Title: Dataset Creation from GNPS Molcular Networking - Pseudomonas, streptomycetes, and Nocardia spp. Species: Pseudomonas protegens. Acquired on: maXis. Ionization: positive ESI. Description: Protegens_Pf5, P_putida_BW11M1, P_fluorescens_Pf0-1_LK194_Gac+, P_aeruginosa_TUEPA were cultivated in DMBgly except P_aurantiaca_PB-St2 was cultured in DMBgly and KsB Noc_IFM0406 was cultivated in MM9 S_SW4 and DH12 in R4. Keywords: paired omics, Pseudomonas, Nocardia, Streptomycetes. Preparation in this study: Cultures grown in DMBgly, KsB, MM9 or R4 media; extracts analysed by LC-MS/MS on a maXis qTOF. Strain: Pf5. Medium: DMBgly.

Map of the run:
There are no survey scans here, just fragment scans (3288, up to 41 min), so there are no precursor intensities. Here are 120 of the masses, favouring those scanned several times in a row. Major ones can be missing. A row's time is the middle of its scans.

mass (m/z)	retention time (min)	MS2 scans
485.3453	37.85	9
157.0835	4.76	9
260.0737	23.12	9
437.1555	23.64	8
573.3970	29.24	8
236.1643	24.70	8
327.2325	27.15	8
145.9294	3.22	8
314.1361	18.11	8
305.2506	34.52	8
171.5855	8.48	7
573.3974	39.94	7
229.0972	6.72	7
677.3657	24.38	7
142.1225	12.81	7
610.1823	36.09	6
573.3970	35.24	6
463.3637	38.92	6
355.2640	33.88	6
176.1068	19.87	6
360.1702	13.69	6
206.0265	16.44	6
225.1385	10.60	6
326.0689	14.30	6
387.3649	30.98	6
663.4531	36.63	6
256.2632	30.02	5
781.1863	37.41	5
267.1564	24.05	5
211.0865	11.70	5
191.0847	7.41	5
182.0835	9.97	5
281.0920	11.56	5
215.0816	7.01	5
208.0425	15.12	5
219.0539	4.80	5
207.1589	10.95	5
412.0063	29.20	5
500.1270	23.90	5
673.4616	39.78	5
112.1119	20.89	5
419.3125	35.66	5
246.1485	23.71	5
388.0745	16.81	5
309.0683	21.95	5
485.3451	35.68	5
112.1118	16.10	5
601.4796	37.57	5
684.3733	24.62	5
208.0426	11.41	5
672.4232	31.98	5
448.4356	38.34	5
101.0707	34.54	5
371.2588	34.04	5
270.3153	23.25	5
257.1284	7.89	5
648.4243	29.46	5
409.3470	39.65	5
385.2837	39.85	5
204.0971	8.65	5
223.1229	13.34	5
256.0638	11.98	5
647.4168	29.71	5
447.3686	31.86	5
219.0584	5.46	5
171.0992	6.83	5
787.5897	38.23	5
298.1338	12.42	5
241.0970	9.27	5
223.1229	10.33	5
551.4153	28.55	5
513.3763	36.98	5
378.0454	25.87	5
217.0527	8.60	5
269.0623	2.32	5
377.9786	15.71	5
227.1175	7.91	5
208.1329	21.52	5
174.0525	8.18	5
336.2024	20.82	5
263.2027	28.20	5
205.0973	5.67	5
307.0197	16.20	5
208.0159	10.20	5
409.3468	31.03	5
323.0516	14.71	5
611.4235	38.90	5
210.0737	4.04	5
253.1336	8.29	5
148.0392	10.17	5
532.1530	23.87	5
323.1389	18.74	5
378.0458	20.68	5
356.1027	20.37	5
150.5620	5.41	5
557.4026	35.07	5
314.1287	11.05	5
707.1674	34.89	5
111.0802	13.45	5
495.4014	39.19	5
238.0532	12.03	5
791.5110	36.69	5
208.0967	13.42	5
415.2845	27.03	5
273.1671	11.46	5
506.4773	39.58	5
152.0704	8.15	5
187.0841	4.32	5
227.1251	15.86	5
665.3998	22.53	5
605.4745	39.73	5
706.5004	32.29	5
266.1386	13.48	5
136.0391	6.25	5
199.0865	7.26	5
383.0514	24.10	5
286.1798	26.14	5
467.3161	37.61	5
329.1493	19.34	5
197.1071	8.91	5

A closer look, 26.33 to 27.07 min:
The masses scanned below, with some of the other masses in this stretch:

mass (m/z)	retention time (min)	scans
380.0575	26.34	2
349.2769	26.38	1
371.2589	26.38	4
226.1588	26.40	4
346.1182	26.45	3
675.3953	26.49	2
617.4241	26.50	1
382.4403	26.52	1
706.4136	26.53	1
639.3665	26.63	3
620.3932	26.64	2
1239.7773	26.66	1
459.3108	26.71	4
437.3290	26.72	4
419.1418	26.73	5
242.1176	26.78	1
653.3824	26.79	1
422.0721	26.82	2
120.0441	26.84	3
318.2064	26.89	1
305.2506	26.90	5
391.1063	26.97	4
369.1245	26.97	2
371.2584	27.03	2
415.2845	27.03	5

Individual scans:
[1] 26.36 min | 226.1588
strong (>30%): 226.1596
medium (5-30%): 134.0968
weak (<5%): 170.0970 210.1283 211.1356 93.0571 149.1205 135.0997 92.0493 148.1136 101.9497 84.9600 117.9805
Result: Composition C16H20N+; not identified further. Confidence 1.00.
Assigned peaks:
  92.0493 C6H6N+
  93.0571 C6H7N+•
  134.0968 C9H12N+
  149.1205 C10H15N+•
  170.0970 C12H12N+
  210.1283 C15H16N+
  211.1356 C15H17N+•
  226.1596 precursor

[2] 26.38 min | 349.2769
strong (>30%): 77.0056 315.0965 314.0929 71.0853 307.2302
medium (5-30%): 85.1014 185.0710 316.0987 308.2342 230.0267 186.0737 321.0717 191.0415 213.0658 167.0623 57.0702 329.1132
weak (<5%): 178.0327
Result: Precursor loses C3H6 to 307.2302. By mass alone: 85.1014 C6H13+, 71.0853 C5H11+, 57.0702 C4H9+. Formula: undetermined. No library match.

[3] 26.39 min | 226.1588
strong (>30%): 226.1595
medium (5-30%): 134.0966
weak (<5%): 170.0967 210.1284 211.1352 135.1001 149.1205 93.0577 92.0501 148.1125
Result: Composition C16H20N+; not identified further. Confidence 1.00.
Assigned peaks:
  92.0501 C6H6N+
  93.0577 C6H7N+•
  134.0966 C9H12N+
  148.1125 C10H14N+
  149.1205 C10H15N+•
  170.0967 C12H12N+
  210.1284 C15H16N+
  211.1352 C15H17N+•
  226.1595 precursor

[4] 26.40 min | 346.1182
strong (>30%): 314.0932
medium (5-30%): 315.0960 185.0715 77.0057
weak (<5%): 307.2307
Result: Likely formula C20H15N3O3 ([M+H]+, ion C20H16N3O3+). Confidence 1.00.
Assigned peaks:
  185.0715 C11H9N2O+
  314.0932 C19H12N3O2+

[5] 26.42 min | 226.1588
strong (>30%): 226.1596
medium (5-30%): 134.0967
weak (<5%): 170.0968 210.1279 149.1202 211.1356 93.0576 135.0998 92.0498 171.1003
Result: Composition C16H20N+; not identified further. Confidence 1.00. Class: Benzene and substituted derivatives.
Assigned peaks:
  92.0498 C6H6N+
  134.0967 C9H12N+
  149.1202 C10H15N+•
  170.0968 C12H12N+
  210.1279 C15H16N+
  211.1356 C15H17N+•
  226.1596 precursor

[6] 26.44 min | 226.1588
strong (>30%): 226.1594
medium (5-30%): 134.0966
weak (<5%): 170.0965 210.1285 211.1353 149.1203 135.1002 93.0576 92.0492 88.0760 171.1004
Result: Composition C16H20N+; not identified further. Confidence 1.00.
Assigned peaks:
  92.0492 C6H6N+
  134.0966 C9H12N+
  149.1203 C10H15N+•
  170.0965 C12H12N+
  210.1285 C15H16N+
  211.1353 C15H17N+•
  226.1594 precursor

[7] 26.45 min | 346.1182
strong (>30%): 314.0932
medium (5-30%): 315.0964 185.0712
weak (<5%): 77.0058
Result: Likely formula C20H15N3O3 ([M+H]+, ion C20H16N3O3+). Confidence 1.00.
Assigned peaks:
  185.0712 C11H9N2O+
  314.0932 C19H12N3O2+

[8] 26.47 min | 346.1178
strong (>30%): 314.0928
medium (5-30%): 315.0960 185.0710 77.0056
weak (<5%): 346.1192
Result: Likely formula C20H15N3O3 ([M+H]+, ion C20H16N3O3+). Confidence 1.00.
Assigned peaks:
  185.0710 C11H9N2O+
  314.0928 C19H12N3O2+
  346.1192 precursor

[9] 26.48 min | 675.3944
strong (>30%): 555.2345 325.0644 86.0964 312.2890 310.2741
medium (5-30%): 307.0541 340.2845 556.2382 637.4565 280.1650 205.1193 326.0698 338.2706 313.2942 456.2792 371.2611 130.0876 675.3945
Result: By mass alone: 86.0964 C5H12N+. Often a marker: 86.0964 (leucine or isoleucine immonium); isomers are possible. Formula: undetermined. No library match.

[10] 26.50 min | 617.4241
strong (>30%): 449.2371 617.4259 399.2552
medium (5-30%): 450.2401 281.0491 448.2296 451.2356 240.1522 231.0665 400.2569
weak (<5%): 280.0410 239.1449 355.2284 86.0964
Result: Likely formula C32H66O5S2 ([M+Na]+, ion C32H66NaO5S2+). Confidence 0.80.
Ranked candidates for C32H66O5S2 [M+Na]+:
  CCCCCCCCCCCCS(=O)CCOCCOCCOCCS(=O)CCCCCCCCCCCC (in silico) (0.16)
  other (0.84)
Assigned peaks:
  239.1449 C12H24NaOS+
  355.2284 C18H36NaO3S+
  399.2552 C20H40NaO4S+
  449.2371 C20H42NaO5S2+
  617.4259 precursor

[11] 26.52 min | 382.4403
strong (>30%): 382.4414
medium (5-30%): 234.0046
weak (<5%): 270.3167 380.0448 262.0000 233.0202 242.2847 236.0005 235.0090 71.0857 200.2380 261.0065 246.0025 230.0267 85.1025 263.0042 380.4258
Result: Ion formula probably C26H56N+.

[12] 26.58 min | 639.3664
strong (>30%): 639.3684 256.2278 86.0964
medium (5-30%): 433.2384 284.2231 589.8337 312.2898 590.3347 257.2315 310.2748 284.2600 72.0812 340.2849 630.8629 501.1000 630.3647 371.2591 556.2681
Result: By mass alone: 86.0964 C5H12N+, 72.0812 C4H10N+. Often a marker: 86.0964 (leucine or isoleucine immonium); isomers are possible. Formula: undetermined. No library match.

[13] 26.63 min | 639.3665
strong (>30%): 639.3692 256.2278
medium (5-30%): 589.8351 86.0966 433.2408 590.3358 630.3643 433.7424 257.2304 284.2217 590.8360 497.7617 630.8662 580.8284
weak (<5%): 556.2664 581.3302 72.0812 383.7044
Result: By mass alone: 86.0966 C5H12N+, 72.0812 C4H10N+. Often a marker: 86.0966 (leucine or isoleucine immonium); isomers are possible. Formula: undetermined. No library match.

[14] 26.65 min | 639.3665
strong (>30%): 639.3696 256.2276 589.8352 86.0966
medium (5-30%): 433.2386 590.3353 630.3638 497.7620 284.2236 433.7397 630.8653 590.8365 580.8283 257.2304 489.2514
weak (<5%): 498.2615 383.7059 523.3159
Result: By mass alone: 86.0966 C5H12N+. Often a marker: 86.0966 (leucine or isoleucine immonium); isomers are possible. Formula: undetermined. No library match.

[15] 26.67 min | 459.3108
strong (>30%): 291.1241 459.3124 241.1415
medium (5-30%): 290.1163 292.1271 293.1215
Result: Likely formula C23H48O5S ([M+Na]+, ion C23H48NaO5S+). Confidence 0.72.
Ranked candidates for C23H48O5S [M+Na]+:
  CCCCCCCCCCCCS(=O)CCOCCOCCOCCOCCC (in silico) (0.16)
  other (0.84)
Assigned peaks:
  241.1415 C11H22NaO4+
  291.1241 C11H24NaO5S+
  459.3124 precursor

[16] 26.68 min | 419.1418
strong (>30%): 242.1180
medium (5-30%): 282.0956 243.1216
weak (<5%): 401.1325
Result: Likely formula C24H22N2O3S ([M+H]+, ion C24H23N2O3S+). Confidence 0.93.
Assigned peaks:
  242.1180 C15H16NO2+
  282.0956 C17H16NOS+
  401.1325 C24H21N2O2S+

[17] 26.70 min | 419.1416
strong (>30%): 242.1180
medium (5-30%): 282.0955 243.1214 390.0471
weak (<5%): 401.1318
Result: Likely formula C24H22N2O3S ([M+H]+, ion C24H23N2O3S+). Confidence 0.93.
Assigned peaks:
  242.1180 C15H16NO2+
  282.0955 C17H16NOS+
  401.1318 C24H21N2O2S+

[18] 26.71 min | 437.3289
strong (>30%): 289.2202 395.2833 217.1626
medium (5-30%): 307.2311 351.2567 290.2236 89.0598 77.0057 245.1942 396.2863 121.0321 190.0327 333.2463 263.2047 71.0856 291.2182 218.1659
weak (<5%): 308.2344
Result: Comes out with scan 15, and together they fit one molecule, C23H48O5S, as [M+Na]+ there and [M+H]+ here. That would make the ion C23H49O5S+.
Assigned peaks:
  71.0856 C5H11+
  77.0057 C2H5OS+
  121.0321 C4H9O2S+
  217.1626 C12H25OS+
  245.1942 C14H29OS+
  263.2047 C14H31O2S+
  289.2202 C16H33O2S+
  291.2182 C15H31O5+
  307.2311 C16H35O3S+
  333.2463 C18H37O3S+
  351.2567 C18H39O4S+
  395.2833 C20H43O5S+

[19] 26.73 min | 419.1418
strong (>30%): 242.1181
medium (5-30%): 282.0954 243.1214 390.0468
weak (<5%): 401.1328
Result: Likely formula C24H22N2O3S ([M+H]+, ion C24H23N2O3S+). Confidence 0.93.
Assigned peaks:
  242.1181 C15H16NO2+
  282.0954 C17H16NOS+
  401.1328 C24H21N2O2S+

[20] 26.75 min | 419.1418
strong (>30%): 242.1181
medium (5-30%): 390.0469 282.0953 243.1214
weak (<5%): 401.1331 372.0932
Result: Likely formula C24H22N2O3S ([M+H]+, ion C24H23N2O3S+). Confidence 0.93.
Assigned peaks:
  242.1181 C15H16NO2+
  282.0953 C17H16NOS+
  401.1331 C24H21N2O2S+

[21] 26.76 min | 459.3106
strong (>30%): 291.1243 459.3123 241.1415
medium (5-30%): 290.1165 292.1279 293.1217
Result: Likely formula C23H48O5S ([M+Na]+, ion C23H48NaO5S+). Confidence 0.72.
Ranked candidates for C23H48O5S [M+Na]+:
  CCCCCCCCCCCCS(=O)CCOCCOCCOCCOCCC (in silico) (0.16)
  other (0.84)
Assigned peaks:
  241.1415 C11H22NaO4+
  291.1243 C11H24NaO5S+
  459.3123 precursor

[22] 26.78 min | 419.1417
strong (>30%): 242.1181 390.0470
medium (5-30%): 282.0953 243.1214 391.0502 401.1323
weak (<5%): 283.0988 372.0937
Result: Likely formula C24H22N2O3S ([M+H]+, ion C24H23N2O3S+). Confidence 0.92.
Assigned peaks:
  242.1181 C15H16NO2+
  282.0953 C17H16NOS+
  401.1323 C24H21N2O2S+

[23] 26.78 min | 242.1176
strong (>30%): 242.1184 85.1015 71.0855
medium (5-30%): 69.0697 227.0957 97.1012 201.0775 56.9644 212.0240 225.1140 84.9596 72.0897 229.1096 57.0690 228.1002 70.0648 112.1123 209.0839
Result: Ion formula probably C15H16NO2+.

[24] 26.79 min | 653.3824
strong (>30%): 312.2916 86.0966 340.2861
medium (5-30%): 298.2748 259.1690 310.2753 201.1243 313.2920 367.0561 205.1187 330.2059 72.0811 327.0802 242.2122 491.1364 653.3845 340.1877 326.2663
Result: By mass alone: 86.0966 C5H12N+, 72.0811 C4H10N+. Often a marker: 86.0966 (leucine or isoleucine immonium); isomers are possible. Formula: undetermined. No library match.

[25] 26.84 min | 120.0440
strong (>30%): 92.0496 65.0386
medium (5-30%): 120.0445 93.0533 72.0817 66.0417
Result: [M+H-H2O]+ of C7H7NO2; probably 2-Aminobenzoic acid, Nc1ccccc1C(=O)O or a near isomer. Confidence 0.75.
Ranked candidates for C7H7NO2 [M+H-H2O]+:
  2-Aminobenzoic acid, Nc1ccccc1C(=O)O (0.24)
  other (0.76)
Assigned peaks:
  65.0386 C5H5+
  92.0496 C6H6N+
  120.0445 precursor

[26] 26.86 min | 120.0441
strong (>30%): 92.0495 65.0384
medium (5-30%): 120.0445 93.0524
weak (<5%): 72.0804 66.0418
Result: Composition C7H6NO+; not identified further. Confidence 1.00.
Assigned peaks:
  65.0384 C5H5+
  92.0495 C6H6N+
  120.0445 precursor

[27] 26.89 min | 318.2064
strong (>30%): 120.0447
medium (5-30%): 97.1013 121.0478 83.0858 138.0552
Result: Composition C19H28NO3+; not identified further. Confidence 1.00.
Assigned peaks:
  83.0858 C6H11+
  97.1013 C7H13+
  120.0447 C7H6NO+
  138.0552 C7H8NO2+

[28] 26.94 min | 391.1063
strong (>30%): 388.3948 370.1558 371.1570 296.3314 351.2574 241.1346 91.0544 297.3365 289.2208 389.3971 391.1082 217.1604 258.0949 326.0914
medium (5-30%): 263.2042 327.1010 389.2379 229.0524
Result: Composition C21H21NaO4P+; not identified further. Another ion of the same compound would help confirm this. Much of the strong signal is not assigned to this ion.

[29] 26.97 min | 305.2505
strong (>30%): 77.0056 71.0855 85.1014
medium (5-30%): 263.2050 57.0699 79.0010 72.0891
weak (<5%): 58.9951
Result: Likely formula C17H36O2S ([M+H]+, ion C17H37O2S+). Confidence 0.71.
Ranked candidates for C17H36O2S [M+H]+:
  CCCCCCCCCCCCS(=O)CCOC(C)C (in silico) (0.16)
  other (0.84)
Assigned peaks:
  57.0699 C4H9+
  58.9951 C2H3S+
  71.0855 C5H11+
  77.0056 C2H5OS+
  85.1014 C6H13+
  263.2050 C14H31O2S+

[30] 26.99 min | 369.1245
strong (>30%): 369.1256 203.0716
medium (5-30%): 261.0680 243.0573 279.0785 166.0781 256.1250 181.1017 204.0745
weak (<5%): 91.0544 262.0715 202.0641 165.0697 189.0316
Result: Likely formula C21H21O4P ([M+H]+, ion C21H22O4P+). Confidence 0.99.
Ranked candidates for C21H21O4P [M+H]+:
  Tris(4-methylphenyl) phosphate, Cc1ccc(OP(=O)(Oc2ccc(C)cc2)Oc2ccc(C)cc2)cc1 (0.16)
  Tri-o-tolyl phosphate, Cc1ccccc1OP(=O)(Oc1ccccc1C)Oc1ccccc1C (0.15)
  Tri-m-Tolyl Phosphate, Cc1cccc(OP(=O)(Oc2cccc(C)c2)Oc2cccc(C)c2)c1 (0.12)
  other (0.57)
Assigned peaks:
  91.0544 C7H7+
  165.0697 C13H9+
  166.0781 C13H10+•
  181.1017 C14H13+
  189.0316 C7H10O4P+
  256.1250 C20H16+•
  261.0680 C14H14O3P+
  279.0785 C14H16O4P+
  369.1256 precursor

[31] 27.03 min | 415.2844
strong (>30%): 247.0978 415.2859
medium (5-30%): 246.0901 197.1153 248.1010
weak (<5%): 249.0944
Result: Ion formula probably C21H44NaO4S+. Confidence 0.61.
Assigned peaks:
  197.1153 C9H18NaO3+
  247.0978 C9H20NaO4S+
  415.2859 precursor

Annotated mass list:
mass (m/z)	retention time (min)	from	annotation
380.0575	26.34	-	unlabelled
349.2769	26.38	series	likely an ethoxylated polymer, in a series 44.026 Da apart in neutral mass
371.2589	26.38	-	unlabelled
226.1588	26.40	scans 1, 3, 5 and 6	C16H20N+
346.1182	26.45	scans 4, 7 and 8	probably C20H15N3O3 [M+H]+
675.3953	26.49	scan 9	unlabelled
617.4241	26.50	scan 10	probably C32H66O5S2 [M+Na]+
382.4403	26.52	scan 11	tentatively C26H56N+
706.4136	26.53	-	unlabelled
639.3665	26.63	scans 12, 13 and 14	unlabelled
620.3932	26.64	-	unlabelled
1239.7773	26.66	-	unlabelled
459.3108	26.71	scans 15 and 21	probably C23H48O5S [M+Na]+
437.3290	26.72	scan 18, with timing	probably [M+H]+ of the molecule that gives 459.3108 (C23H48O5S)
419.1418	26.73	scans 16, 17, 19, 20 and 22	probably C24H22N2O3S [M+H]+
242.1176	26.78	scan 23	tentatively C15H16NO2+
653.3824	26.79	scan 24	unlabelled
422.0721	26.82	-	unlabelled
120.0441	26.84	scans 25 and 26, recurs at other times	likely 2-Aminobenzoic acid or an isomer, C7H7NO2 [M+H-H2O]+ (perhaps background, or a peak's tail)
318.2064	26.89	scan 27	C19H28NO3+
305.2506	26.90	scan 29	probably C17H36O2S [M+H]+, in a PEG-type series, so probably a contaminant
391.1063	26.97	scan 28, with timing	probably [M+Na]+ of the molecule that gives 369.1245 (C21H21O4P)
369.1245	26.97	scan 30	probably C21H21O4P [M+H]+
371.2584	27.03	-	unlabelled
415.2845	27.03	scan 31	tentatively C21H44NaO4S+

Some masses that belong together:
- At 26.71 min, 2 masses probably come from one molecule, C23H48O5S: 459.3108 [M+Na]+ and 437.3290 [M+H]+.
- At 26.97 min, 2 masses probably come from one molecule, C21H21O4P: 369.1245 [M+H]+ and 391.1063 [M+Na]+.